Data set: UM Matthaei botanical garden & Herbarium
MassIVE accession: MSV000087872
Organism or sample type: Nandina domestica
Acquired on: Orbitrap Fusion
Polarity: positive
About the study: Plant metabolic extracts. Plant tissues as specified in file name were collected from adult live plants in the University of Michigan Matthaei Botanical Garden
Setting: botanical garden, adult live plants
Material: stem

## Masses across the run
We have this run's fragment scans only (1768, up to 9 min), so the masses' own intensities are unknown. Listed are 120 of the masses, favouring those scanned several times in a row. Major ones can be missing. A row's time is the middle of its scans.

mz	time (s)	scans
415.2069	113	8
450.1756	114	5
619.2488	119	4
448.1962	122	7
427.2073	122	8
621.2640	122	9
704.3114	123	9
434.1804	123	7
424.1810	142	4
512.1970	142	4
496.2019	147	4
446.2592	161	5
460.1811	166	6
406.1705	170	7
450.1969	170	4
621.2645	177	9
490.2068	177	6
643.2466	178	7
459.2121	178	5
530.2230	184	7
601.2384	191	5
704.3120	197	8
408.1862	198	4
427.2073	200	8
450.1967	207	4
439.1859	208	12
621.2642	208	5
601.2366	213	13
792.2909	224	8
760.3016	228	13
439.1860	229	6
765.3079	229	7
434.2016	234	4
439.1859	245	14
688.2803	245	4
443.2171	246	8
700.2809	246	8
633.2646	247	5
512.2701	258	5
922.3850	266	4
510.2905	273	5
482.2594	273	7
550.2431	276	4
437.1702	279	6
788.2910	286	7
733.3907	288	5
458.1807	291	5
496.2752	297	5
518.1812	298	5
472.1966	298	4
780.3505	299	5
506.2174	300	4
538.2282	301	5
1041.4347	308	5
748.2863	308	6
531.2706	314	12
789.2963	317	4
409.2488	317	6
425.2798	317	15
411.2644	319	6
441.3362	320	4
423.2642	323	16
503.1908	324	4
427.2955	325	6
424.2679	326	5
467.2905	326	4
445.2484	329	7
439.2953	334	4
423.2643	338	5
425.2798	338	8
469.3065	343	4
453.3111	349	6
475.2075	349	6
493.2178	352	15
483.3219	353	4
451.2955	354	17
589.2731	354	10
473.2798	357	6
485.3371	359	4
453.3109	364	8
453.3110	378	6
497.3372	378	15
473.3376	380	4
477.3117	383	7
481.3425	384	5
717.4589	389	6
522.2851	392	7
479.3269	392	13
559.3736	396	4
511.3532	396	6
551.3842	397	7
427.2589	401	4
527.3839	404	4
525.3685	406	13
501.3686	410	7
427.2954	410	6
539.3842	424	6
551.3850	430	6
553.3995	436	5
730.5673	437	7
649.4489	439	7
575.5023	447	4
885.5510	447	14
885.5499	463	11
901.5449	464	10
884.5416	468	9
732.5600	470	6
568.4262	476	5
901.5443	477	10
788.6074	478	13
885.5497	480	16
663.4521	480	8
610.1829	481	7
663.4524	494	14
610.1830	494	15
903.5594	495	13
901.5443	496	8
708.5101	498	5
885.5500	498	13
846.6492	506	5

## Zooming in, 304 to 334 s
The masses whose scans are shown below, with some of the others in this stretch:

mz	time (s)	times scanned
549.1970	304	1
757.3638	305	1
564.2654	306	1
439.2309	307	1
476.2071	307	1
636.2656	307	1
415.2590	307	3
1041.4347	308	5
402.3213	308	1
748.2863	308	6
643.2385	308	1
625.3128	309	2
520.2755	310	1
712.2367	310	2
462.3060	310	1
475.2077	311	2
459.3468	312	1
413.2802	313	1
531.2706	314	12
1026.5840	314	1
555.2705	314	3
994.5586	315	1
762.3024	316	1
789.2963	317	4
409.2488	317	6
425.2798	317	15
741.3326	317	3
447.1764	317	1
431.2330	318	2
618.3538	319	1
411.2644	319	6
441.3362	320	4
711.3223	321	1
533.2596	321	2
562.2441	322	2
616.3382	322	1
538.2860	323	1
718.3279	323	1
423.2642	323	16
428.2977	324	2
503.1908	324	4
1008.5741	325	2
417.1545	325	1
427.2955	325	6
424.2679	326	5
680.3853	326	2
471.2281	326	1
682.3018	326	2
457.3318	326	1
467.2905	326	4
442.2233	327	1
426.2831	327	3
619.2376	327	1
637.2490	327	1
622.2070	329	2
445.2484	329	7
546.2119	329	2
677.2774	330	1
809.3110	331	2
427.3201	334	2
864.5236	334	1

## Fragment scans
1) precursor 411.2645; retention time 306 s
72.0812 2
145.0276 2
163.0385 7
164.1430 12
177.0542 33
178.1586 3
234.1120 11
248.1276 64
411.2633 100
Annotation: Tentative composition C25H35N2O3+. Confidence 0.51.
Peak formulas, by exact mass:
  163.0385 C9H7O3+
  164.1430 C11H18N+
  178.1586 C12H20N+
  234.1120 C13H16NO3+
  248.1276 C14H18NO3+
  411.2633 C25H35N2O3+ (precursor)

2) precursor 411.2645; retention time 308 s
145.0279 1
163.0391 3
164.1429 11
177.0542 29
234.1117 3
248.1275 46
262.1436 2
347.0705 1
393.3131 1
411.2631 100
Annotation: Tentative composition C25H35N2O3+. Confidence 0.51.
Peak formulas, by exact mass:
  163.0391 C9H7O3+
  164.1429 C11H18N+
  234.1117 C13H16NO3+
  248.1275 C14H18NO3+
  411.2631 C25H35N2O3+ (precursor)

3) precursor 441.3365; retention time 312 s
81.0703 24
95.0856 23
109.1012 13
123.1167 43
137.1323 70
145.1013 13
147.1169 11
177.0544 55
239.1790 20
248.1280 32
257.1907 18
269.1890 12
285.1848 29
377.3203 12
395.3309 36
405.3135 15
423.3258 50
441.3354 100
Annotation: The ion is C29H45O3+. Confidence 0.97.
Peak formulas, by exact mass:
  81.0703 C6H9+
  95.0856 C7H11+
  109.1012 C8H13+
  123.1167 C9H15+
  137.1323 C10H17+
  145.1013 C11H13+
  147.1169 C11H15+
  239.1790 C18H23+
  257.1907 C18H25O+
  269.1890 C19H25O+
  285.1848 C19H25O2+
  377.3203 C28H41+ loss of CH2O2 + H2O
  395.3309 C28H43O+ loss of CH2O2
  405.3135 C29H41O+ loss of 2 H2O
  423.3258 C29H43O2+ loss of H2O
  441.3354 C29H45O3+ (precursor)

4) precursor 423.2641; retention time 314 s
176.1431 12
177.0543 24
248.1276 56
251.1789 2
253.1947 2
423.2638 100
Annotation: C26H35N2O3+; most likely C26H34N2O3 as [M+H]+. No structure assigned. Confidence 0.87.
Peak formulas, by exact mass:
  176.1431 C12H18N+
  248.1276 C14H18NO3+
  423.2638 C26H35N2O3+ (precursor)

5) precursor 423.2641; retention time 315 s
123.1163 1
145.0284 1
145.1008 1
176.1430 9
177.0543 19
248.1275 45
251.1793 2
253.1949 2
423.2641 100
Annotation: C26H35N2O3+; most likely C26H34N2O3 as [M+H]+. No structure assigned. Confidence 0.86.
Peak formulas, by exact mass:
  176.1430 C12H18N+
  248.1275 C14H18NO3+
  251.1793 C19H23+
  423.2641 C26H35N2O3+ (precursor)

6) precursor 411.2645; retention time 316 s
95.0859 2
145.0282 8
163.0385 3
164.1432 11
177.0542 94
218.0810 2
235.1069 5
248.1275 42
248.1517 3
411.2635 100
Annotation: Tentative composition C25H35N2O3+. Confidence 0.51.
Peak formulas, by exact mass:
  145.0282 C9H5O2+
  164.1432 C11H18N+
  235.1069 C12H15N2O3+
  248.1275 C14H18NO3+
  411.2635 C25H35N2O3+ (precursor)

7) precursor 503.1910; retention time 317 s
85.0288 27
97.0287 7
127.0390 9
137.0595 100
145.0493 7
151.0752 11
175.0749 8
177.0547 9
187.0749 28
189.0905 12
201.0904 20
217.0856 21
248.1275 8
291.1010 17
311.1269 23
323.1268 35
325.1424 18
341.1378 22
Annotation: The ion is C26H31O10+. Confidence 0.99.
Peak formulas, by exact mass:
  85.0288 C4H5O2+
  97.0287 C5H5O2+
  127.0390 C6H7O3+
  137.0595 C8H9O2+
  145.0493 C6H9O4+
  151.0752 C9H11O2+
  175.0749 C11H11O2+
  187.0749 C12H11O2+
  189.0905 C12H13O2+
  201.0904 C13H13O2+
  217.0856 C13H13O3+
  291.1010 C19H15O3+
  311.1269 C19H19O4+
  323.1268 C20H19O4+
  325.1424 C20H21O4+
  341.1378 C20H21O5+

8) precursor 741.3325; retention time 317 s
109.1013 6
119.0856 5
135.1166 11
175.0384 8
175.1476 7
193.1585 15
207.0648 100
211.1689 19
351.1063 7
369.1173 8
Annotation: The ion is C36H53O16+. Confidence 0.99.
Peak formulas, by exact mass:
  109.1013 C8H13+
  119.0856 C9H11+
  135.1166 C10H15+
  175.0384 C10H7O3+
  175.1476 C13H19+
  193.1585 C13H21O+
  207.0648 C11H11O4+
  211.1689 C13H23O2+
  351.1063 C17H19O8+
  369.1173 C17H21O9+

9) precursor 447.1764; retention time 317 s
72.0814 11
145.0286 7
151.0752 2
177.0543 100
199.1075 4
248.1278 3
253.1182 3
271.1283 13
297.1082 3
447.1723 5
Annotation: Formula candidates: C22H27N2O8+, score 0.23.

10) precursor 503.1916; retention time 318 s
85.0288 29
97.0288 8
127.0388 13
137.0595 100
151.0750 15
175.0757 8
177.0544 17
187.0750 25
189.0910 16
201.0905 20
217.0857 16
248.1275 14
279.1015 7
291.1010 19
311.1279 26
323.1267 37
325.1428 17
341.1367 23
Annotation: The ion is C26H31O10+. Confidence 0.99.
Peak formulas, by exact mass:
  85.0288 C4H5O2+
  97.0288 C5H5O2+
  127.0388 C6H7O3+
  137.0595 C8H9O2+
  151.0750 C9H11O2+
  175.0757 C11H11O2+
  187.0750 C12H11O2+
  189.0910 C12H13O2+
  201.0905 C13H13O2+
  217.0857 C13H13O3+
  279.1015 C18H15O3+
  291.1010 C19H15O3+
  311.1279 C19H19O4+
  323.1267 C20H19O4+
  325.1428 C20H21O4+
  341.1367 C20H21O5+

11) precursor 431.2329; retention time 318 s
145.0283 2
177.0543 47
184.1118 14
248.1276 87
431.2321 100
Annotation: Tentative composition C27H31N2O3+. Confidence 0.57.
Peak formulas, by exact mass:
  184.1118 C13H14N+
  248.1276 C14H18NO3+
  431.2321 C27H31N2O3+ (precursor)

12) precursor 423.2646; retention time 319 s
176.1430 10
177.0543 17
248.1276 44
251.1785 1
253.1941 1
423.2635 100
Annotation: C26H35N2O3+; most likely C26H34N2O3 as [M+H]+. No structure assigned. Confidence 0.87.
Peak formulas, by exact mass:
  176.1430 C12H18N+
  248.1276 C14H18NO3+
  423.2635 C26H35N2O3+ (precursor)

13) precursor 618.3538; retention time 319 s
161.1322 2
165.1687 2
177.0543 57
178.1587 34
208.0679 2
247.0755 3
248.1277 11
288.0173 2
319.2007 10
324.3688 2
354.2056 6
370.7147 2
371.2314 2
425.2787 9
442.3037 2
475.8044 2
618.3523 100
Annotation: Formula candidates: C36H48N3O6+, score 0.26.

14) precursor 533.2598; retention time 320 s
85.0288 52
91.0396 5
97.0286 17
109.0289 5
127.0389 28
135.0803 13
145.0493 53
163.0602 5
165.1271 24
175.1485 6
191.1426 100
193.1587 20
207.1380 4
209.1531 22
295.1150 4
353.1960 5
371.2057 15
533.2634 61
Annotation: Precursor loses C6H10O5 to 371.2057, C12H20O10 to 209.1531. Formula candidates: C25H41O12+, score 0.72. The first would be C25H40O12 as [M+H]+. Under C25H41O12+: fragment formulas: 371.2057 C19H31O7+, 353.1960 C19H29O6+, 209.1531 C13H21O2+, 207.1380 C13H19O2+, 193.1587 C13H21O+, 191.1426 C13H19O+, 175.1485 C13H19+, 165.1271 C11H17O+, 163.0602 C6H11O5+, 145.0493 C6H9O4+, 135.0803 C9H11O+, 127.0389 C6H7O3+, 109.0289 C6H5O2+, 97.0286 C5H5O2+, 91.0396 C3H7O3+, 85.0288 C4H5O2+.

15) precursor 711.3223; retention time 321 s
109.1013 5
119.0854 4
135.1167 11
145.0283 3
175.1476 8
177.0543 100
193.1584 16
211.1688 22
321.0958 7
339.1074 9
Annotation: The ion is C35H51O15+. Confidence 0.97.
Peak formulas, by exact mass:
  109.1013 C8H13+
  119.0854 C9H11+
  135.1167 C10H15+
  175.1476 C13H19+
  193.1584 C13H21O+
  211.1688 C13H23O2+
  321.0958 C16H17O7+
  339.1074 C16H19O8+

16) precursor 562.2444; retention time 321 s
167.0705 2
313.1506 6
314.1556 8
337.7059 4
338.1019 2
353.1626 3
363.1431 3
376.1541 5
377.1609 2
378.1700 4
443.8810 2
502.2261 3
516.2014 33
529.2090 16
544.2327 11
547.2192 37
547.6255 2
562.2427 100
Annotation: Precursor loses H2O to 544.2327, C2H6O to 516.2014. Formula candidates: C32H36NO8+, score 0.50. The first would be C32H35NO8 as [M+H]+. Under C32H36NO8+: peaks explained: 544.2327 C32H34NO7+, 516.2014 C30H30NO7+, 378.1700 C23H24NO4+, 376.1541 C23H22NO4+, 363.1431 C19H23O7+, 338.1019 C19H16NO5+, 167.0705 C9H11O3+.

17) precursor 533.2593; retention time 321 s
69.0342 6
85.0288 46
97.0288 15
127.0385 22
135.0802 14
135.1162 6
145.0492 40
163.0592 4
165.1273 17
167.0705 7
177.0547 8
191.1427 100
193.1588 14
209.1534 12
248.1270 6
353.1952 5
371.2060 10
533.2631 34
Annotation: The ion is C25H41O12+. Confidence 0.98.
Peak formulas, by exact mass:
  69.0342 C4H5O+
  85.0288 C4H5O2+
  97.0288 C5H5O2+
  127.0385 C6H7O3+
  135.0802 C9H11O+
  135.1162 C10H15+
  145.0492 C6H9O4+
  163.0592 C6H11O5+
  165.1273 C11H17O+
  167.0705 C9H11O3+
  191.1427 C13H19O+
  193.1588 C13H21O+
  209.1534 C13H21O2+
  353.1952 C19H29O6+
  371.2060 C19H31O7+
  533.2631 C25H41O12+ (precursor)

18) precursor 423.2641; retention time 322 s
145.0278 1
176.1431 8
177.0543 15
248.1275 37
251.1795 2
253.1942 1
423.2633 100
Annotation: C26H35N2O3+; most likely C26H34N2O3 as [M+H]+. No structure assigned. Confidence 0.87.
Peak formulas, by exact mass:
  176.1431 C12H18N+
  248.1275 C14H18NO3+
  251.1795 C19H23+
  423.2633 C26H35N2O3+ (precursor)

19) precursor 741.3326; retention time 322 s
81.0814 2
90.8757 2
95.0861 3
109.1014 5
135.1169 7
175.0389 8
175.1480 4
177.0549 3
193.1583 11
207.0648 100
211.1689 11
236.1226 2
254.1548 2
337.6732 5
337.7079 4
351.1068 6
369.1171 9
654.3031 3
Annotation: The ion is C36H53O16+. Confidence 0.99.
Peak formulas, by exact mass:
  109.1014 C8H13+
  135.1169 C10H15+
  175.0389 C10H7O3+
  193.1583 C13H21O+
  207.0648 C11H11O4+
  211.1689 C13H23O2+
  351.1068 C17H19O8+
  369.1171 C17H21O9+

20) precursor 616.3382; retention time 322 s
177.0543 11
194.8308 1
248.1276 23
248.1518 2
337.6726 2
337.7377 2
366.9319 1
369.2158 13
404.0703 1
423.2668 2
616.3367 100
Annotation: Formula candidates: C36H46N3O6+, score 0.12.

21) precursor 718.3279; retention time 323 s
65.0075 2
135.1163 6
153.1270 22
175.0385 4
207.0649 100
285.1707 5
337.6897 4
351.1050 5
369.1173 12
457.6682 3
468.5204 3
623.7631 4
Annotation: C33H52NO16+; most likely C33H48O16 as [M+NH4]+. No structure assigned. Confidence 0.99.
Peak formulas, by exact mass:
  135.1163 C10H15+
  153.1270 C10H17O+
  207.0649 C11H11O4+
  369.1173 C17H21O9+

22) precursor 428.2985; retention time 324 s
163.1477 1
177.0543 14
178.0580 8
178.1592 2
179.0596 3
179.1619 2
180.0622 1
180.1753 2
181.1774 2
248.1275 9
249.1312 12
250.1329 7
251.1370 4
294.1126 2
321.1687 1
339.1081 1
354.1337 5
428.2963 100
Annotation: The ion is C26H39N2O3+. What was isolated is the M+1 isotope of that ion.

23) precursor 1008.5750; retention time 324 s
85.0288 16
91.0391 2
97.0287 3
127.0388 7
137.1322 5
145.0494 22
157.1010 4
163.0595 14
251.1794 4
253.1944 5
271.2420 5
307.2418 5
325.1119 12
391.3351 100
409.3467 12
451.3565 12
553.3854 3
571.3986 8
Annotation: C49H86NO20+; most likely C49H82O20 as [M+NH4]+. No structure assigned. Confidence 0.94.
Peak formulas, by exact mass:
  85.0288 C4H5O2+
  127.0388 C6H7O3+
  137.1322 C10H17+
  145.0494 C6H9O4+
  163.0595 C6H11O5+
  253.1944 C19H25+
  271.2420 C20H31+
  307.2418 C23H31+
  325.1119 C12H21O10+
  391.3351 C29H43+
  409.3467 C29H45O+
  451.3565 C31H47O2+
  571.3986 C35H55O6+

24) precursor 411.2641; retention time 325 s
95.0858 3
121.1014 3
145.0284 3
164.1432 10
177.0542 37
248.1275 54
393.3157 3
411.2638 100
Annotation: Tentative composition C25H35N2O3+. Confidence 0.51.
Peak formulas, by exact mass:
  95.0858 C7H11+
  121.1014 C9H13+
  145.0284 C9H5O2+
  164.1432 C11H18N+
  248.1275 C14H18NO3+
  411.2638 C25H35N2O3+ (precursor)

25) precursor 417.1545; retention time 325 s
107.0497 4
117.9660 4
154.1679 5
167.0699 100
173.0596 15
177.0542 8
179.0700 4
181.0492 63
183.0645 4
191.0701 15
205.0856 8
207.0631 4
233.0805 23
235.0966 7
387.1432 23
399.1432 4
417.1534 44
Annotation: [M+H-H2O]+ of C22H26O9; best candidate, uncertain: Ciwujiatone, COc1cc(C(=O)C2COC(c3cc(OC)c(O)c(OC)c3)C2CO)cc(OC)c1O. Confidence 0.59.
Possible structures for C22H26O9 [M+H-H2O]+ (probability):
  Ciwujiatone, COc1cc(C(=O)C2COC(c3cc(OC)c(O)c(OC)c3)C2CO)cc(OC)c1O, p=0.59
  COc1cc(C2OCC3C2COC3(O)c2cc(OC)c(O)c(OC)c2)cc(OC)c1O (in silico), p=0.03
  not listed, p=0.38
Peak formulas, by exact mass:
  167.0699 C9H11O3+
  173.0596 C11H9O2+
  181.0492 C9H9O4+
  191.0701 C11H11O3+
  205.0856 C12H13O3+
  233.0805 C13H13O4+
  235.0966 C13H15O4+
  387.1432 C21H23O7+ loss of CH2O
  399.1432 C22H23O7+ loss of H2O
  417.1534 C22H25O8+ (precursor)

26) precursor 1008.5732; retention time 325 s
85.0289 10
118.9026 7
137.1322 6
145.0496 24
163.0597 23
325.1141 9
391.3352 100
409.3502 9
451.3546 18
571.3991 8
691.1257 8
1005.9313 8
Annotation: C49H86NO20+; most likely C49H82O20 as [M+NH4]+. No structure assigned. Confidence 0.95.
Peak formulas, by exact mass:
  85.0289 C4H5O2+
  137.1322 C10H17+
  145.0496 C6H9O4+
  163.0597 C6H11O5+
  391.3352 C29H43+
  571.3991 C35H55O6+

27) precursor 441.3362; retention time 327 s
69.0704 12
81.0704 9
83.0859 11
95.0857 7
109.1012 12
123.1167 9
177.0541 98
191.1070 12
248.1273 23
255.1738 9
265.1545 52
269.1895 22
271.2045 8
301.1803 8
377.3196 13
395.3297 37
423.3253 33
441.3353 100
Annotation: The ion is C29H45O3+. Confidence 0.96.
Peak formulas, by exact mass:
  69.0704 C5H9+
  81.0704 C6H9+
  83.0859 C6H11+
  95.0857 C7H11+
  109.1012 C8H13+
  123.1167 C9H15+
  191.1070 C12H15O2+
  255.1738 C18H23O+
  269.1895 C19H25O+
  271.2045 C19H27O+
  301.1803 C19H25O3+
  377.3196 C28H41+ loss of CH2O2 + H2O
  395.3297 C28H43O+ loss of CH2O2
  423.3253 C29H43O2+ loss of H2O
  441.3353 C29H45O3+ (precursor)

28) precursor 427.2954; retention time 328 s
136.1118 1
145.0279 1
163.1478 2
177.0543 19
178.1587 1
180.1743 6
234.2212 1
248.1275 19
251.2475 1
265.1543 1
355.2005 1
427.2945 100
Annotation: The ion is C26H39N2O3+. Confidence 0.98.
Peak formulas, by exact mass:
  145.0279 C9H5O2+
  163.1478 C12H19+
  178.1587 C12H20N+
  180.1743 C12H22N+
  248.1275 C14H18NO3+
  251.2475 C16H31N2+
  265.1543 C14H21N2O3+
  427.2945 C26H39N2O3+ (precursor)

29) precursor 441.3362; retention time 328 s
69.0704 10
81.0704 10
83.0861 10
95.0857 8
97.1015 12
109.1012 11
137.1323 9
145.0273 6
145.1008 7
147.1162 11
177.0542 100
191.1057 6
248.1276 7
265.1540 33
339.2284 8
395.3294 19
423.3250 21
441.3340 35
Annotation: The ion is C29H45O3+. Confidence 0.96.
Peak formulas, by exact mass:
  69.0704 C5H9+
  81.0704 C6H9+
  83.0861 C6H11+
  95.0857 C7H11+
  97.1015 C7H13+
  109.1012 C8H13+
  137.1323 C10H17+
  145.0273 C9H5O2+
  145.1008 C11H13+
  147.1162 C11H15+
  191.1057 C12H15O2+
  395.3294 C28H43O+ loss of CH2O2
  423.3250 C29H43O2+ loss of H2O
  441.3340 C29H45O3+ (precursor)

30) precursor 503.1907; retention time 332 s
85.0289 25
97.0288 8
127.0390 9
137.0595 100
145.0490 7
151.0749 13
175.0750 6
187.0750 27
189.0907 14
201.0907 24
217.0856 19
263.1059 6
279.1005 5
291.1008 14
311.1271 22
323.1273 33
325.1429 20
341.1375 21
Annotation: The ion is C26H31O10+. Confidence 0.99.
Peak formulas, by exact mass:
  85.0289 C4H5O2+
  97.0288 C5H5O2+
  127.0390 C6H7O3+
  137.0595 C8H9O2+
  145.0490 C6H9O4+
  151.0749 C9H11O2+
  175.0750 C11H11O2+
  187.0750 C12H11O2+
  189.0907 C12H13O2+
  201.0907 C13H13O2+
  217.0856 C13H13O3+
  263.1059 C18H15O2+
  279.1005 C18H15O3+
  291.1008 C19H15O3+
  311.1271 C19H19O4+
  323.1273 C20H19O4+
  325.1429 C20H21O4+
  341.1375 C20H21O5+

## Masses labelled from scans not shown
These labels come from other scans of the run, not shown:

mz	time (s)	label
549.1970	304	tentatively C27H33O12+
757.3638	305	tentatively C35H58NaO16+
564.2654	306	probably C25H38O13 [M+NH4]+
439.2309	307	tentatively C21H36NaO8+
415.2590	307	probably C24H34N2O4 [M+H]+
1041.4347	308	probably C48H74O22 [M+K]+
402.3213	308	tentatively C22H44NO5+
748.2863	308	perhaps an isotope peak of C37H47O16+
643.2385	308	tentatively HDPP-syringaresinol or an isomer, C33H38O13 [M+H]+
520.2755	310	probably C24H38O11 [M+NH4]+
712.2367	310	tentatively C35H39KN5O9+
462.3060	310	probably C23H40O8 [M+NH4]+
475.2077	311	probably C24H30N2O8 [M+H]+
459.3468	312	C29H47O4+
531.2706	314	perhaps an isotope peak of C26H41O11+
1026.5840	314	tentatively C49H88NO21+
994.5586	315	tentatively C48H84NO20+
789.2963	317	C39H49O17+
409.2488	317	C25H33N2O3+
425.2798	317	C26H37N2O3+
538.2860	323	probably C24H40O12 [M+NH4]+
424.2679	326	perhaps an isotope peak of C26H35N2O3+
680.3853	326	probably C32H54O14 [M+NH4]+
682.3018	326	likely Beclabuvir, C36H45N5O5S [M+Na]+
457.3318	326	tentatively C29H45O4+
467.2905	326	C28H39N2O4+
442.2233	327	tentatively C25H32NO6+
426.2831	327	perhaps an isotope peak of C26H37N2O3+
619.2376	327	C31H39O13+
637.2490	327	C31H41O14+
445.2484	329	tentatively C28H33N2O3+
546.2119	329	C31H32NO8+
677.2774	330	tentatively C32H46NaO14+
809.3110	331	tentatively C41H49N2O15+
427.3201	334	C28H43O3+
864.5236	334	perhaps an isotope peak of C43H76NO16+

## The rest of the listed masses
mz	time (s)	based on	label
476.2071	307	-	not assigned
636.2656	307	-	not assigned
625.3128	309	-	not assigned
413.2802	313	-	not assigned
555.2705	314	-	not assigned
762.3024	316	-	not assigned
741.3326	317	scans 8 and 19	C36H53O16+
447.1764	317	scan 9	not assigned
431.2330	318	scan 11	tentatively C27H31N2O3+
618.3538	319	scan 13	not assigned
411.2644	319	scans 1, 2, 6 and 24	tentatively C25H35N2O3+
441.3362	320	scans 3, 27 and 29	C29H45O3+
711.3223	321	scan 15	C35H51O15+
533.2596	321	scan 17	C25H41O12+
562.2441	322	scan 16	not assigned
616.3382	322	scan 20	not assigned
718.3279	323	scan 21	probably C33H48O16 [M+NH4]+
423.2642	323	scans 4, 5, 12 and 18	probably C26H34N2O3 [M+H]+
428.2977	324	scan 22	perhaps an isotope peak of C26H39N2O3+
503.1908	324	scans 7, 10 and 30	C26H31O10+
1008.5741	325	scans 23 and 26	probably C49H82O20 [M+NH4]+
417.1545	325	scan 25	tentatively Ciwujiatone, C22H26O9 [M+H-H2O]+
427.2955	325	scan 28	C26H39N2O3+
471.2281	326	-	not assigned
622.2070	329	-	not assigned